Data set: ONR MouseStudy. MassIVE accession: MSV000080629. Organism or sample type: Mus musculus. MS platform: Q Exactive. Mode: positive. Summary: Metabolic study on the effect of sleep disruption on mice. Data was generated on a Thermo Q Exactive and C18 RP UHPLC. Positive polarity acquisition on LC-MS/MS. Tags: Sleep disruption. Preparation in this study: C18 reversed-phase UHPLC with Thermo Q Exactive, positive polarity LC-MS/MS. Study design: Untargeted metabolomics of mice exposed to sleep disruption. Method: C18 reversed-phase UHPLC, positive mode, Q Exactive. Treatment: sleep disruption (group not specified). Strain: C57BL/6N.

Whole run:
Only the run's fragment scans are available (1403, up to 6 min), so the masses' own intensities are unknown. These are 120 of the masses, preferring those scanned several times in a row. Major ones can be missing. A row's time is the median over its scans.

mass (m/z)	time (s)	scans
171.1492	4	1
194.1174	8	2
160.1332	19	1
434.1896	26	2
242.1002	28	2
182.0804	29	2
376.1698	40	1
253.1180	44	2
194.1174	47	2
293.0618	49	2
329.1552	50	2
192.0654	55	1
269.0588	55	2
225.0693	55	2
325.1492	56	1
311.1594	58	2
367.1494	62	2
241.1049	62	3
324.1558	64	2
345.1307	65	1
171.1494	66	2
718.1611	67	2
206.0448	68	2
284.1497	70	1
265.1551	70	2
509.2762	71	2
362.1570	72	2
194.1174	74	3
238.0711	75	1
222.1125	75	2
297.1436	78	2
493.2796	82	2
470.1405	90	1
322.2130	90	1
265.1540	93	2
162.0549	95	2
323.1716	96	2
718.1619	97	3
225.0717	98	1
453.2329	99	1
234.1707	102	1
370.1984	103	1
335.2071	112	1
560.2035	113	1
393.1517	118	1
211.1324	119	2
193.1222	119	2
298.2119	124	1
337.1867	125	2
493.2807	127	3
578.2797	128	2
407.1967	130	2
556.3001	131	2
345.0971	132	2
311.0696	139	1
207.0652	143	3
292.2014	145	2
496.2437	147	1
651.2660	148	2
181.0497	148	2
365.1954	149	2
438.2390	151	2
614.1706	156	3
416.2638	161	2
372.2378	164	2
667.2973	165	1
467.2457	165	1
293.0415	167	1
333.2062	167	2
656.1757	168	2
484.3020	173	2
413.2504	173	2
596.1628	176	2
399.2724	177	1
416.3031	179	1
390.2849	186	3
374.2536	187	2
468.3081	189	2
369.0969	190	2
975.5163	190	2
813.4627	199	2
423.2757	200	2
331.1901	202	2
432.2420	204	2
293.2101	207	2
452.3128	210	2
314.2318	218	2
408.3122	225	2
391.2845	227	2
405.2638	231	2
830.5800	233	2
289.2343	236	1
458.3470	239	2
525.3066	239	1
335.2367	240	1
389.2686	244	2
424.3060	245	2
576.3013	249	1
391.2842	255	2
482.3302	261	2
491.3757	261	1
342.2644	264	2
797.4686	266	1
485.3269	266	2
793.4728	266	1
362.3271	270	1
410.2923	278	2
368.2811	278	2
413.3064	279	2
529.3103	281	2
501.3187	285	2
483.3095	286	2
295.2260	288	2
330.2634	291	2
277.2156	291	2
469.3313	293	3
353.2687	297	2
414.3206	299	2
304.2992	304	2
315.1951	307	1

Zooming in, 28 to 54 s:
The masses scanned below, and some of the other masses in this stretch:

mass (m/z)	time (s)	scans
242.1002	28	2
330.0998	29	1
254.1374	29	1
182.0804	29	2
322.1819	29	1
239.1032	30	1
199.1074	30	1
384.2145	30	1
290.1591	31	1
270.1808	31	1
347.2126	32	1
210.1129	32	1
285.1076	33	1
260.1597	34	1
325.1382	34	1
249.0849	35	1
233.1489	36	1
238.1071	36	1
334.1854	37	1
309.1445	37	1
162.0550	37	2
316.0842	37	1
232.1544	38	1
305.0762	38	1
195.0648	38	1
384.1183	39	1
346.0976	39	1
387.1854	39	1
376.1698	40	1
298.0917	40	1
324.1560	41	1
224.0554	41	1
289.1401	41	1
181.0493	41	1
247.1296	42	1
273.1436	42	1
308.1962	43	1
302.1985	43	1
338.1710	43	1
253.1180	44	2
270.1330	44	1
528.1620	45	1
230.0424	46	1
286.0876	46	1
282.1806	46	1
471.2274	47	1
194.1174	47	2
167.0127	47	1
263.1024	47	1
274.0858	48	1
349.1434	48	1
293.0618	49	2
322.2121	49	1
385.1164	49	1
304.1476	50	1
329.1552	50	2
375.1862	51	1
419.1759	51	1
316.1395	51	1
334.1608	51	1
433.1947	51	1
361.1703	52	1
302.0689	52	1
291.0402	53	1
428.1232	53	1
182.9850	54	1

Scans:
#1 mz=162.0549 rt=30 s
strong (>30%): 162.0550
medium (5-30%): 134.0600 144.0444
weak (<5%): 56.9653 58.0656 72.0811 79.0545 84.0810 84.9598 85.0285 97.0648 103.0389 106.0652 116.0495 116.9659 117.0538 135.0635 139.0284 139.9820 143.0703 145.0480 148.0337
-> Ion C9H8NO2+, likely [M+H]+ of C9H7NO2; structure open. A better scan would help confirm this. Estimated probability 0.84.
Assigned peaks: 79.0545 C6H7+ (C3HNO2 lost); 85.0285 C4H5O2+ (C5H3N lost); 106.0652 C7H8N+ (C2O2 lost); 116.0495 C8H6N+ (CH2O2 lost); 134.0600 C8H8NO+ (CO lost); 144.0444 C9H6NO+ (H2O lost); 162.0550 precursor
Chance of each structure for C9H7NO2 [M+H]+: Quinoline-4,8-diol, Oc1ccnc2c(O)cccc12 (0.10); 7-Methylisatin, Cc1cccc2c1NC(=O)C2=O (0.09); Jineol, Oc1cnc2c(O)cccc2c1 (0.09); other (0.72)

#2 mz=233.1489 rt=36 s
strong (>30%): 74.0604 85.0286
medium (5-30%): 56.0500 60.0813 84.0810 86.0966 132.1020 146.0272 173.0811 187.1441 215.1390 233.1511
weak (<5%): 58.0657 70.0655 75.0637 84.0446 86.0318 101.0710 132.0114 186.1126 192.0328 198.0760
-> Ion C10H21N2O4+, likely [M+H]+ of C10H20N2O4; structure open. Estimated probability 0.98. Class: Carboxylic acids and derivatives.
Assigned peaks: 56.0500 C3H6N+ (C7H15NO4 lost); 60.0813 C3H10N+ (C7H11NO4 lost); 74.0604 C3H8NO+ (C7H13NO3 lost); 84.0810 C5H10N+ (C5H11NO4 lost); 85.0286 C4H5O2+ (C6H16N2O2 lost); 86.0966 C5H12N+ (C5H9NO4 lost); 132.1020 C6H14NO2+ (C4H7NO2 lost); 173.0811 C8H13O4+ (C2H8N2 lost); 187.1441 C9H19N2O2+ (CH2O2 lost); 215.1390 C10H19N2O3+ (H2O lost); 233.1511 precursor

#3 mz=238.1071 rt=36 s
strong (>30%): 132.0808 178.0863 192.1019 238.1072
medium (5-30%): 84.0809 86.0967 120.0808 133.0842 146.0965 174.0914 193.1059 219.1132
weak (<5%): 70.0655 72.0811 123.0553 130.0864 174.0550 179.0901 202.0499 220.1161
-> Ion C12H16NO4+, likely [M+H]+ of C12H15NO4; structure open. Estimated probability 0.98. Class: Carboxylic acids and derivatives.
Assigned peaks: 70.0655 C4H8N+ (C8H8O4 lost); 72.0811 C4H10N+ (C8H6O4 lost); 84.0809 C5H10N+ (C7H6O4 lost); 86.0967 C5H12N+ (C7H4O4 lost); 120.0808 C8H10N+ (C4H6O4 lost); 132.0808 C9H10N+ (C3H6O4 lost); 146.0965 C10H12N+ (C2H4O4 lost); 174.0550 C10H8NO2+; 174.0914 C11H12NO+ (CH2O2 + H2O lost); 178.0863 C10H12NO2+ (C2H4O2 lost); 192.1019 C11H14NO2+ (CH2O2 lost); 238.1072 precursor
Chance of each structure for C12H15NO4 [M+H]+: 2-[(2-methoxyacetyl)amino]-3-phenylpropanoic acid, COCC(=O)NC(Cc1ccccc1)C(=O)O (0.10); 2-(2-carboxyethylamino)-3-phenylpropanoic acid, O=C(O)CCNC(Cc1ccccc1)C(=O)O (in silico) (0.05); other (0.85)

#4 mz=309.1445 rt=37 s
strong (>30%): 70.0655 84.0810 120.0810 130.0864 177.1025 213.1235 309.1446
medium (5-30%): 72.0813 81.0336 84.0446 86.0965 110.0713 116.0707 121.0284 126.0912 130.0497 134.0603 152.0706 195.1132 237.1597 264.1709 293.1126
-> Best ion formula, uncertain: C15H21N2O5+. Estimated probability 0.80.
Assigned peaks: 70.0655 C4H8N+; 72.0813 C4H10N+; 81.0336 C5H5O+; 84.0446 C4H6NO+; 84.0810 C5H10N+; 86.0965 C5H12N+; 116.0707 C5H10NO2+ (C10H11NO3 lost); 120.0810 C8H10N+ (C7H11NO5 lost); 121.0284 C7H5O2+ (C8H16N2O3 lost); 126.0912 C7H12NO+ (C8H9NO4 lost); 130.0497 C5H8NO3+ (C10H13NO2 lost); 130.0864 C6H12NO2+ (C9H9NO3 lost); 134.0603 C8H8NO+ (C7H13NO4 lost); 152.0706 C8H10NO2+ (C7H11NO3 lost); 177.1025 C10H13N2O+ (C5H8O4 lost); 195.1132 C10H15N2O2+ (C5H6O3 lost); 213.1235 C10H17N2O3+ (C5H4O2 lost); 237.1597 C13H21N2O2+ (C2O3 lost); 293.1126 C14H17N2O5+ (CH4 lost); 309.1446 precursor

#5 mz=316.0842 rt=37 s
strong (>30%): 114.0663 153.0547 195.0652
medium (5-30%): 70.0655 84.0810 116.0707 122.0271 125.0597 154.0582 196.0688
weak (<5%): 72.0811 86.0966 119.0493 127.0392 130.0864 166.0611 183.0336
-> Ion C13H18NO6S+, likely [M+H]+ of C13H17NO6S; structure open. Estimated probability 0.91. Class: Carboxylic acids and derivatives.
Assigned peaks: 70.0655 C4H8N+; 84.0810 C5H10N+; 86.0966 C5H12N+; 122.0271 C3H8NO2S+ (C10H10O4 lost); 125.0597 C7H9O2+ (C6H9NO4S lost); 130.0864 C6H12NO2+ (C7H6O4S lost); 153.0547 C8H9O3+ (C5H9NO3S lost); 195.0652 C10H11O4+ (C3H7NO2S lost)
Chance of each structure for C13H17NO6S [M+H]+: COc1cc(C(CC(=O)O)SCC(N)C(=O)O)ccc1O (in silico) (0.22); other (0.78)

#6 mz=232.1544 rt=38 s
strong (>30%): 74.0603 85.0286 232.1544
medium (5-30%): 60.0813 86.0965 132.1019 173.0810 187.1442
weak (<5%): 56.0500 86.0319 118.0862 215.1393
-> Lipid: CAR 4:0 (C11H21NO4, [M+H]+). Branching and the place of the chain on the backbone are not determined.
Assigned peaks: 56.0500 C3H6N+ (C8H16O4 lost); 60.0813 C3H10N+ (C8H12O4 lost); 74.0603 C3H8NO+ (C8H14O3 lost); 85.0286 C4H5O2+ (C7H17NO2 lost); 86.0965 C5H12N+ (C6H10O4 lost); 132.1019 C6H14NO2+ (C5H8O2 lost); 173.0810 C8H13O4+ (C3H9N lost); 232.1544 precursor

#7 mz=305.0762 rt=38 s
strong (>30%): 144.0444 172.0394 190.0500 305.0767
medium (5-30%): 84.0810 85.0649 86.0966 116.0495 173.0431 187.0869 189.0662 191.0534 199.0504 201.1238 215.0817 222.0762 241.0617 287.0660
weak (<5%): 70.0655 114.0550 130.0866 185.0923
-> Composition C14H13N2O6+; not identified further. Estimated probability 1.00. Class: Carboxylic acids and derivatives.
Assigned peaks: 70.0655 C4H8N+; 116.0495 C8H6N+ (C6H7NO6 lost); 144.0444 C9H6NO+ (C5H7NO5 lost); 172.0394 C10H6NO2+ (C4H7NO4 lost); 187.0869 C11H11N2O+ (C3H2O5 lost); 189.0662 C10H9N2O2+ (C4H4O4 lost); 190.0500 C10H8NO3+ (C4H5NO3 lost); 199.0504 C11H7N2O2+ (C3H6O4 lost); 215.0817 C12H11N2O2+ (C2H2O4 lost); 222.0762 C11H12NO4+ (C3HNO2 lost); 241.0617 C13H9N2O3+ (CH2O2 + H2O lost); 287.0660 C14H11N2O5+ (H2O lost); 305.0767 precursor

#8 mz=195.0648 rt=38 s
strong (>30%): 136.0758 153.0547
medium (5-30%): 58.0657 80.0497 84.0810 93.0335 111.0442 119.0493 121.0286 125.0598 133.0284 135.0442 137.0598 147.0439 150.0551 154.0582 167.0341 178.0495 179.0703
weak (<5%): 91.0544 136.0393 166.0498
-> Ion C10H11O4+, likely [M+H]+ of C10H10O4; structure open. Estimated probability 0.89.
Assigned peaks: 91.0544 C7H7+ (C3H4O4 lost); 93.0335 C6H5O+ (C4H6O3 lost); 111.0442 C6H7O2+ (C4H4O2 lost); 119.0493 C8H7O+ (C2H4O3 lost); 121.0286 C7H5O2+ (C3H6O2 lost); 125.0598 C7H9O2+ (C3H2O2 lost); 133.0284 C8H5O2+ (C2H6O2 lost); 135.0442 C8H7O2+ (C2H4O2 lost); 137.0598 C8H9O2+ (C2H2O2 lost); 147.0439 C9H7O2+ (CH4O2 lost); 153.0547 C8H9O3+ (C2H2O lost); 167.0341 C8H7O4+ (C2H4 lost)

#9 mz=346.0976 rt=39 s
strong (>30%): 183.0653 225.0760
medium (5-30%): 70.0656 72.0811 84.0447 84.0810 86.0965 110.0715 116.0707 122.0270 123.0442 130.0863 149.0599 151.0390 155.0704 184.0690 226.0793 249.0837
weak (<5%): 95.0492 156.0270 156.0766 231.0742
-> Ion C14H20NO7S+, likely [M+H]+ of C14H19NO7S; structure open. Estimated probability 0.97.
Assigned peaks: 70.0656 C4H8N+; 72.0811 C4H10N+; 84.0447 C4H6NO+; 84.0810 C5H10N+; 86.0965 C5H12N+; 95.0492 C6H7O+; 116.0707 C5H10NO2+; 122.0270 C3H8NO2S+; 123.0442 C7H7O2+; 130.0863 C6H12NO2+; 149.0599 C9H9O2+ (C5H11NO5S lost); 151.0390 C8H7O3+ (C6H13NO4S lost); 155.0704 C8H11O3+ (C6H9NO4S lost); 183.0653 C9H11O4+ (C5H9NO3S lost); 225.0760 C11H13O5+ (C3H7NO2S lost)
Chance of each structure for C14H19NO7S [M+H]+: COc1cc(C(CC(=O)O)SCC(N)C(=O)O)cc(OC)c1O (in silico) (0.19); other (0.81)

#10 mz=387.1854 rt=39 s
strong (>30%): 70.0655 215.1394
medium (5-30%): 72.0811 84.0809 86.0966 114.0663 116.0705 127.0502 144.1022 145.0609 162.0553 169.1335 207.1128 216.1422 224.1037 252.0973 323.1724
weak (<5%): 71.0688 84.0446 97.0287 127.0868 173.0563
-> Ion C16H27N4O7+, likely [M+H]+ of C16H26N4O7; structure open. Estimated probability 0.97.
Assigned peaks: 70.0655 C4H8N+; 72.0811 C4H10N+; 84.0446 C4H6NO+; 84.0809 C5H10N+; 86.0966 C5H12N+; 114.0663 C4H8N3O+; 116.0705 C5H10NO2+; 127.0502 C5H7N2O2+; 127.0868 C6H11N2O+; 144.1022 C7H14NO2+; 145.0609 C5H9N2O3+; 162.0553 C9H8NO2+; 169.1335 C9H17N2O+; 207.1128 C11H15N2O2+ (C5H12N2O5 lost); 215.1394 C10H19N2O3+ (C6H8N2O4 lost); 224.1037 C10H14N3O3+ (C6H13NO4 lost); 252.0973 C11H14N3O4+ (C5H13NO3 lost); 323.1724 C15H23N4O4+ (CH2O2 + H2O lost)
Chance of each structure for C16H26N4O7 [M+H]+: CC(C)C(NC(=O)C1CCCN1C(=O)CNC(=O)C(N)CC(=O)O)C(=O)O (in silico) (0.19); other (0.81)

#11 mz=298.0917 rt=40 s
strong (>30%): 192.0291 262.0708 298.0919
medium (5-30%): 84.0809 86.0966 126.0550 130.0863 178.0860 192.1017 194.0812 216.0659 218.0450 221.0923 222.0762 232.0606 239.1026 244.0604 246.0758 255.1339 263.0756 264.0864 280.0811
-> Ion C13H16NO7+, likely [M+H]+ of C13H15NO7; structure open. Estimated probability 0.86.
Assigned peaks: 84.0809 C5H10N+; 86.0966 C5H12N+; 126.0550 C6H8NO2+ (C7H8O5 lost); 130.0863 C6H12NO2+ (C7H4O5 lost); 178.0860 C10H12NO2+ (C3H4O5 lost); 192.0291 C9H6NO4+ (C4H10O3 lost); 192.1017 C11H14NO2+ (C2H2O5 lost); 194.0812 C10H12NO3+ (C3H4O4 lost); 216.0659 C12H10NO3+; 218.0450 C11H8NO4+; 222.0762 C11H12NO4+ (C2H4O3 lost); 232.0606 C12H10NO4+; 244.0604 C13H10NO4+ (3 H2O lost); 262.0708 C13H12NO5+ (2 H2O lost); 280.0811 C13H14NO6+ (H2O lost); 298.0919 precursor

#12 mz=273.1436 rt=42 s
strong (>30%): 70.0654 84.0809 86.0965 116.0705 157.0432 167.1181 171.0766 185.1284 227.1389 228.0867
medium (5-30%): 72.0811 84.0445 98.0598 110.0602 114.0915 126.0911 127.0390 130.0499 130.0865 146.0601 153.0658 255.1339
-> Ion C12H21N2O5+, likely [M+H]+ of C12H20N2O5; structure open. Estimated probability 0.89.
Assigned peaks: 70.0654 C4H8N+; 72.0811 C4H10N+; 84.0445 C4H6NO+ (C8H15NO4 lost); 84.0809 C5H10N+ (C7H11NO5 lost); 86.0965 C5H12N+ (C7H9NO5 lost); 98.0598 C5H8NO+ (C7H13NO4 lost); 110.0602 C6H8NO+ (C6H13NO4 lost); 114.0915 C6H12NO+ (C6H9NO4 lost); 116.0705 C5H10NO2+ (C7H11NO3 lost); 126.0911 C7H12NO+ (C5H9NO4 lost); 127.0390 C6H7O3+ (C6H14N2O2 lost); 130.0499 C5H8NO3+ (C7H13NO2 lost); 130.0865 C6H12NO2+ (C6H9NO3 lost); 146.0601 C9H8NO+; 153.0658 C7H9N2O2+ (C5H12O3 lost); 167.1181 C9H15N2O+ (C3H6O4 lost); 171.0766 C7H11N2O3+ (C5H10O2 lost); 185.1284 C9H17N2O2+ (C3H4O3 lost); 227.1389 C11H19N2O3+ (CH2O2 lost); 228.0867 C10H14NO5+ (C2H7N lost); 255.1339 C12H19N2O4+ (H2O lost)

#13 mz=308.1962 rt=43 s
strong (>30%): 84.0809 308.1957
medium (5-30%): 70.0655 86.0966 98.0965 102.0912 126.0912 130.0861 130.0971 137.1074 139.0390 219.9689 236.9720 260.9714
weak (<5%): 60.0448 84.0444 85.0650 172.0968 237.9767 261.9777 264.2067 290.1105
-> Composition C16H26N3O3+; not identified further. Estimated probability 1.00. Class: Carboxylic acids and derivatives.
Assigned peaks: 60.0448 C2H6NO+; 70.0655 C4H8N+; 84.0444 C4H6NO+; 84.0809 C5H10N+; 85.0650 C5H9O+; 86.0966 C5H12N+; 98.0965 C6H12N+; 102.0912 C5H12NO+; 126.0912 C7H12NO+ (C9H14N2O2 lost); 130.0861 C6H12NO2+ (C10H14N2O lost); 130.0971 C5H12N3O+ (C11H14O2 lost); 137.1074 C8H13N2+ (C8H13NO3 lost); 139.0390 C7H7O3+ (C9H19N3 lost); 172.0968 C8H14NO3+ (C8H12N2 lost); 264.2067 C15H26N3O+ (CO2 lost); 308.1957 precursor
Chance of each structure for C16H25N3O3 [M+H]+: CC(=O)NC(CCCCn1c(C)nc2c1CCCC2)C(=O)O (in silico) (0.09); CC(=O)NC(CCCCn1ccnc1C1CCCC1)C(=O)O (in silico) (0.04); other (0.87)

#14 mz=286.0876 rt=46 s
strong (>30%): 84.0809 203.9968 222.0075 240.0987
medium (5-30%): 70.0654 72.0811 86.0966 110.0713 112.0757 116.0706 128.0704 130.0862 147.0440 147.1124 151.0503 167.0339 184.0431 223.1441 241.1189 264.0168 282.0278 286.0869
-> Low-mass fragments fit 116.0706 C5H10NO2+, 86.0966 C5H12N+, 84.0809 C5H10N+, 72.0811 C4H10N+, 70.0654 C4H8N+. Often a marker: 84.0809 (lysine or pipecolate immonium), 70.0654 (proline immonium); isomers are possible. No formula scored well. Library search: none.

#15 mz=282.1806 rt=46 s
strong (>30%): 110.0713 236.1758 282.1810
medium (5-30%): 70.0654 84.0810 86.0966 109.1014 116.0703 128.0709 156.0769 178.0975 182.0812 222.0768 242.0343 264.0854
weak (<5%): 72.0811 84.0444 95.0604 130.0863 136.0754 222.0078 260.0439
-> [M+H]+ of C14H23N3O3; probably 3-(1H-imidazol-5-yl)-2-(octanoylamino)propanoic acid, CCCCCCCC(=O)NC(Cc1cnc[nH]1)C(=O)O or a near isomer. A better scan would help confirm this. Estimated probability 0.73.
Assigned peaks: 70.0654 C4H8N+; 72.0811 C4H10N+; 84.0444 C4H6NO+ (C10H18N2O2 lost); 84.0810 C5H10N+ (C9H14N2O3 lost); 86.0966 C5H12N+ (C9H12N2O3 lost); 95.0604 C5H7N2+ (C9H17NO3 lost); 109.1014 C8H13+ (C6H11N3O3 lost); 110.0713 C5H8N3+ (C9H16O3 lost); 116.0703 C5H10NO2+ (C9H14N2O lost); 128.0709 C6H10NO2+ (C8H14N2O lost); 130.0863 C6H12NO2+ (C8H12N2O lost); 136.0754 C8H10NO+ (C6H14N2O2 lost); 156.0769 C6H10N3O2+ (C8H14O lost); 178.0975 C9H12N3O+ (C5H12O2 lost); 182.0812 C9H12NO3+ (C5H12N2 lost); 236.1758 C13H22N3O+ (CH2O2 lost); 282.1810 precursor
Chance of each structure for C14H23N3O3 [M+H]+: 3-(1H-imidazol-5-yl)-2-(octanoylamino)propanoic acid, CCCCCCCC(=O)NC(Cc1cnc[nH]1)C(=O)O (0.32); His-C8:0, CCCCCCCC(=O)NC(Cc1ncc[nH]1)C(=O)O (0.24); other (0.44)

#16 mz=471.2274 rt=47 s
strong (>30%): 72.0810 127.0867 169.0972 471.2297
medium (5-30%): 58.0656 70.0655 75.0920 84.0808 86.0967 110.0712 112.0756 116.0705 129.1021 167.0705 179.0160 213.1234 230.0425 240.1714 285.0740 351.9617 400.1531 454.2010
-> Precursor loses NH3 to 454.2010. Low-mass fragments fit 116.0705 C5H10NO2+, 86.0967 C5H12N+, 84.0808 C5H10N+, 75.0920 C3H11N2+, 72.0810 C4H10N+, 70.0655 C4H8N+, 58.0656 C3H8N+. Often a marker: 70.0655 (proline immonium); isomers are possible. Ranked ion formulas (unconfirmed): C21H35N4O6S+ 0.47. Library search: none.

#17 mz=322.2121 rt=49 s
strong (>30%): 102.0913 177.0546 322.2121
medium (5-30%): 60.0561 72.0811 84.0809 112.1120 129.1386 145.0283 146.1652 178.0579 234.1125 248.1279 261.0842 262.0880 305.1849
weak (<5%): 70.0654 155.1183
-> Ion C17H28N3O3+, likely [M+H]+ of C17H27N3O3; structure open. Estimated probability 0.95.
Assigned peaks: 72.0811 C4H10N+; 84.0809 C5H10N+; 102.0913 C5H12NO+; 112.1120 C7H14N+; 129.1386 C7H17N2+ (C10H11NO3 lost); 145.0283 C9H5O2+; 146.1652 C7H20N3+ (C10H8O3 lost); 177.0546 C10H9O3+ (C7H19N3 lost); 234.1125 C13H16NO3+ (C4H12N2 lost); 248.1279 C14H18NO3+ (C3H10N2 lost); 305.1849 C17H25N2O3+ (NH3 lost); 322.2121 precursor

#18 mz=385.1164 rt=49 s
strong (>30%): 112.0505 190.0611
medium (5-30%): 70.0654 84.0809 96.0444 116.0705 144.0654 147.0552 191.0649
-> Low-mass fragments fit 144.0654 C6H10NO3+, 116.0705 C5H10NO2+, 84.0809 C5H10N+, 70.0654 C4H8N+. No formula scored well. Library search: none.

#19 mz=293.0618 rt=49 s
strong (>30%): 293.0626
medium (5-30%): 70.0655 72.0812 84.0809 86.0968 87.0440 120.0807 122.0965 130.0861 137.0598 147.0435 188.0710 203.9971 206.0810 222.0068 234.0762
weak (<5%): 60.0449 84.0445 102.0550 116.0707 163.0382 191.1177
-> Low-mass fragments fit 102.0550 C4H8NO2+, 87.0440 C4H7O2+, 86.0968 C5H12N+, 84.0809 C5H10N+, 84.0445 C4H6NO+, 72.0812 C4H10N+, 70.0655 C4H8N+, 60.0449 C2H6NO+. Often a marker: 86.0968 (leucine or isoleucine immonium), 84.0809 (lysine or pipecolate immonium), 70.0655 (proline immonium); isomers are possible. No formula scored well. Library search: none.

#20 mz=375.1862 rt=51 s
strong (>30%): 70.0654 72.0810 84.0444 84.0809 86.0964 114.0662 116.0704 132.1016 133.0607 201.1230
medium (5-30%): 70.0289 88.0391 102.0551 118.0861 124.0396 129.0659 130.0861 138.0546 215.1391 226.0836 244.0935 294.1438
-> Ion C15H27N4O7+, likely [M+H]+ of C15H26N4O7; structure open. Estimated probability 0.92.
Assigned peaks: 70.0289 C3H4NO+; 70.0654 C4H8N+; 72.0810 C4H10N+; 84.0444 C4H6NO+; 84.0809 C5H10N+; 86.0964 C5H12N+; 88.0391 C3H6NO2+; 102.0551 C4H8NO2+; 114.0662 C4H8N3O+; 116.0704 C5H10NO2+; 118.0861 C5H12NO2+; 124.0396 C6H6NO2+; 129.0659 C5H9N2O2+; 130.0861 C6H12NO2+; 132.1016 C6H14NO2+; 133.0607 C4H9N2O3+; 138.0546 C7H8NO2+; 201.1230 C9H17N2O3+ (C6H10N2O4 lost); 215.1391 C10H19N2O3+ (C5H8N2O4 lost); 244.0935 C9H14N3O5+ (C6H13NO2 lost); 294.1438 C14H20N3O4+

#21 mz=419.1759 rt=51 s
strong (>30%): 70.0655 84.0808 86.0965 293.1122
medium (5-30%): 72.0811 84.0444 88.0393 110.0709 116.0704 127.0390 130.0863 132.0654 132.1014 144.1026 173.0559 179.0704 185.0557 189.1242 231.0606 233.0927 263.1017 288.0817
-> Ion C16H27N4O9+, likely [M+H]+ of C16H26N4O9; structure open. Estimated probability 0.88. Class: Polypeptides. A better scan would help confirm this.
Assigned peaks: 70.0655 C4H8N+; 72.0811 C4H10N+; 84.0444 C4H6NO+; 84.0808 C5H10N+; 86.0965 C5H12N+; 88.0393 C3H6NO2+; 110.0709 C5H8N3+; 116.0704 C5H10NO2+; 127.0390 C6H7O3+; 130.0863 C6H12NO2+; 132.0654 C5H10NO3+; 132.1014 C6H14NO2+; 144.1026 C7H14NO2+; 173.0559 C6H9N2O4+; 179.0704 C10H11O3+; 185.0557 C7H9N2O4+; 189.1242 C8H17N2O3+; 231.0606 C8H11N2O6+ (C8H16N2O3 lost); 263.1017 C13H15N2O4+; 288.0817 C10H14N3O7+ (C6H13NO2 lost); 293.1122 C14H17N2O5+

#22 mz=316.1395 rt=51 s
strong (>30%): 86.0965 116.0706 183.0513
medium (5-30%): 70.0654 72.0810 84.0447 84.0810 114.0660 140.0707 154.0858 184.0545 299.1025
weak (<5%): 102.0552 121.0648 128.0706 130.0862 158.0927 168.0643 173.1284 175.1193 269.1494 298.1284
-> Best ion formula, uncertain: C14H22NO7+. Another ion of the same compound would help confirm this. Estimated probability 0.62.
Assigned peaks: 70.0654 C4H8N+; 72.0810 C4H10N+; 84.0447 C4H6NO+; 84.0810 C5H10N+; 86.0965 C5H12N+; 116.0706 C5H10NO2+; 128.0706 C6H10NO2+ (C8H12O5 lost); 140.0707 C7H10NO2+ (C7H12O5 lost); 154.0858 C8H12NO2+ (C6H10O5 lost)

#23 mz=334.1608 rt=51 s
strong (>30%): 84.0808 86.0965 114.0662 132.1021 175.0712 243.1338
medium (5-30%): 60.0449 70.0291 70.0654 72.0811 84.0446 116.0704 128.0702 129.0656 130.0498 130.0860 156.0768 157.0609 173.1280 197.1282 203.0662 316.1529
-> Ion C13H24N3O7+, likely [M+H]+ of C13H23N3O7; structure open. Estimated probability 0.96.
Assigned peaks: 60.0449 C2H6NO+; 70.0291 C3H4NO+; 70.0654 C4H8N+; 72.0811 C4H10N+; 84.0446 C4H6NO+; 84.0808 C5H10N+; 86.0965 C5H12N+; 114.0662 C4H8N3O+; 116.0704 C5H10NO2+; 128.0702 C6H10NO2+; 129.0656 C5H9N2O2+; 130.0498 C5H8NO3+; 130.0860 C6H12NO2+; 132.1021 C6H14NO2+; 156.0768 C6H10N3O2+ (C7H14O5 lost); 157.0609 C6H9N2O3+ (C7H15NO4 lost); 173.1280 C8H17N2O2+ (C5H7NO5 lost); 175.0712 C6H11N2O4+ (C7H13NO3 lost); 197.1282 C10H17N2O2+ (C3H7NO5 lost); 203.0662 C7H11N2O5+ (C6H13NO2 lost); 243.1338 C11H19N2O4+ (C2H5NO3 lost)

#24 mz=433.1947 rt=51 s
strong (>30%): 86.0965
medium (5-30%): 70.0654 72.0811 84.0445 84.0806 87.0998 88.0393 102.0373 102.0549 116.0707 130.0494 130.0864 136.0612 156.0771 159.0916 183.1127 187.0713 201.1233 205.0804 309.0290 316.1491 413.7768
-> Ion C17H29N4O9+, likely [M+H]+ of C17H28N4O9; structure open. Estimated probability 0.95. Class: Polypeptides.
Assigned peaks: 70.0654 C4H8N+; 72.0811 C4H10N+; 84.0445 C4H6NO+; 84.0806 C5H10N+; 86.0965 C5H12N+; 88.0393 C3H6NO2+; 102.0549 C4H8NO2+; 116.0707 C5H10NO2+; 130.0494 C5H8NO3+; 130.0864 C6H12NO2+; 136.0612 C4H10NO4+; 156.0771 C6H10N3O2+; 159.0916 C10H11N2+; 183.1127 C9H15N2O2+; 187.0713 C7H11N2O4+; 201.1233 C9H17N2O3+; 316.1491 C13H22N3O6+ (C4H7NO3 lost)

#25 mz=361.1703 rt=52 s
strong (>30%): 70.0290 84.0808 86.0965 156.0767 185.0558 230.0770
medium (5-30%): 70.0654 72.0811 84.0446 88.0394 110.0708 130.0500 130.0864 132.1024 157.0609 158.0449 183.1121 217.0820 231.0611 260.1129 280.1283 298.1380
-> Tentatively Leu-Asn-Asp, CC(C)CC(N)C(=O)NC(CC(N)=O)C(=O)NC(CC(=O)O)C(=O)O or a related isomer (C14H24N4O7, [M+H]+). Estimated probability 0.51.
Assigned peaks: 70.0290 C3H4NO+; 70.0654 C4H8N+; 72.0811 C4H10N+; 84.0446 C4H6NO+; 84.0808 C5H10N+; 86.0965 C5H12N+; 88.0394 C3H6NO2+; 110.0708 C5H8N3+; 130.0500 C5H8NO3+; 130.0864 C6H12NO2+; 132.1024 C6H14NO2+; 156.0767 C6H10N3O2+; 157.0609 C6H9N2O3+; 158.0449 C6H8NO4+; 183.1121 C9H15N2O2+ (C5H10N2O5 lost); 185.0558 C7H9N2O4+ (C7H16N2O3 lost); 217.0820 C8H13N2O5+ (C6H12N2O2 lost); 230.0770 C8H12N3O5+ (C6H13NO2 lost); 231.0611 C8H11N2O6+ (C6H14N2O lost); 260.1129 C11H18NO6+ (C3H7N3O lost); 280.1283 C13H18N3O4+; 298.1380 C13H20N3O5+ (CH5NO2 lost)

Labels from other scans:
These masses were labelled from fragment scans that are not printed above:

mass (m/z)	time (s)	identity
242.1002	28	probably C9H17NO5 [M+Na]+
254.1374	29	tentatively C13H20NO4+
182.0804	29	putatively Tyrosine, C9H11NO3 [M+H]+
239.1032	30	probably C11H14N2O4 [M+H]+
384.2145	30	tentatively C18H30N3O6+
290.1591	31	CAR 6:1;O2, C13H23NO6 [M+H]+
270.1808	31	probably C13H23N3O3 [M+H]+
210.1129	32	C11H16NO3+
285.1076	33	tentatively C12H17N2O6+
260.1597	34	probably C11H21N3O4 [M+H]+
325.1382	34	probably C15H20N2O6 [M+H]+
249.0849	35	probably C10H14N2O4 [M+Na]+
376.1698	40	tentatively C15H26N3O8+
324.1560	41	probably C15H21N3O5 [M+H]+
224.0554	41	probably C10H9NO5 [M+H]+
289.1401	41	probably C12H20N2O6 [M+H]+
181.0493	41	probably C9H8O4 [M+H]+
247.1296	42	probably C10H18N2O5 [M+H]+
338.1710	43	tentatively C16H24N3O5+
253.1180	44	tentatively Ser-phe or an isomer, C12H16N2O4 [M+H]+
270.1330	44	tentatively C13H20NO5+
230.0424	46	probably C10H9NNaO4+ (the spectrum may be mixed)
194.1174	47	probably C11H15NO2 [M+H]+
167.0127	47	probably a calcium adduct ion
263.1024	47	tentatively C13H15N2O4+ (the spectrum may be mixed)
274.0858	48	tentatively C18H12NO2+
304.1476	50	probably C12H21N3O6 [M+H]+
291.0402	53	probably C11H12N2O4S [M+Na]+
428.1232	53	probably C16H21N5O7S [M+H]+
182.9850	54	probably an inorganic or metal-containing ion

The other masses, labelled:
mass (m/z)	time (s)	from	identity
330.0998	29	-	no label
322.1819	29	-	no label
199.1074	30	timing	probably [M+NH4]+ of the molecule that gives 182.0804 (putatively Tyrosine)
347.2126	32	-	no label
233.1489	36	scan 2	probably C10H20N2O4 [M+H]+
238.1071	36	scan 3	probably C12H15NO4 [M+H]+
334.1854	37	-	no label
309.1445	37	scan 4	tentatively C15H21N2O5+
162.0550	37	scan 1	probably C9H7NO2 [M+H]+
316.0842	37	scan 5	probably C13H17NO6S [M+H]+
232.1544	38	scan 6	CAR 4:0, C11H21NO4 [M+H]+
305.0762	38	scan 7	C14H13N2O6+
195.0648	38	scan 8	probably C10H10O4 [M+H]+
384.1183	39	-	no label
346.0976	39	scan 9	probably C14H19NO7S [M+H]+
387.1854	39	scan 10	probably C16H26N4O7 [M+H]+
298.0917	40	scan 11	probably C13H15NO7 [M+H]+
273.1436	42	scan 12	probably C12H20N2O5 [M+H]+
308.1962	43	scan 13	C16H26N3O3+
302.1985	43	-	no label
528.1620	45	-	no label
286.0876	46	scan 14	no label
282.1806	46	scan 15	likely 3-(1H-imidazol-5-yl)-2-(octanoylamino)propanoic acid or an isomer, C14H23N3O3 [M+H]+
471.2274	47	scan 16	no label
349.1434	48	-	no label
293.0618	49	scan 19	no label
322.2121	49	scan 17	probably C17H27N3O3 [M+H]+
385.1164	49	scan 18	no label
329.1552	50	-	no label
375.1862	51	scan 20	probably C15H26N4O7 [M+H]+
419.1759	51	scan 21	probably C16H26N4O9 [M+H]+
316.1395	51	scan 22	tentatively C14H22NO7+
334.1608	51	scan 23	probably C13H23N3O7 [M+H]+
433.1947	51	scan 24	probably C17H28N4O9 [M+H]+
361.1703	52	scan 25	tentatively Leu-Asn-Asp or an isomer, C14H24N4O7 [M+H]+
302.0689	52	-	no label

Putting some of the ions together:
- At 29 s, 2 masses probably come from one molecule, putatively Tyrosine (C9H11NO3): 182.0804 [M+H]+ and 199.1074 [M+NH4]+.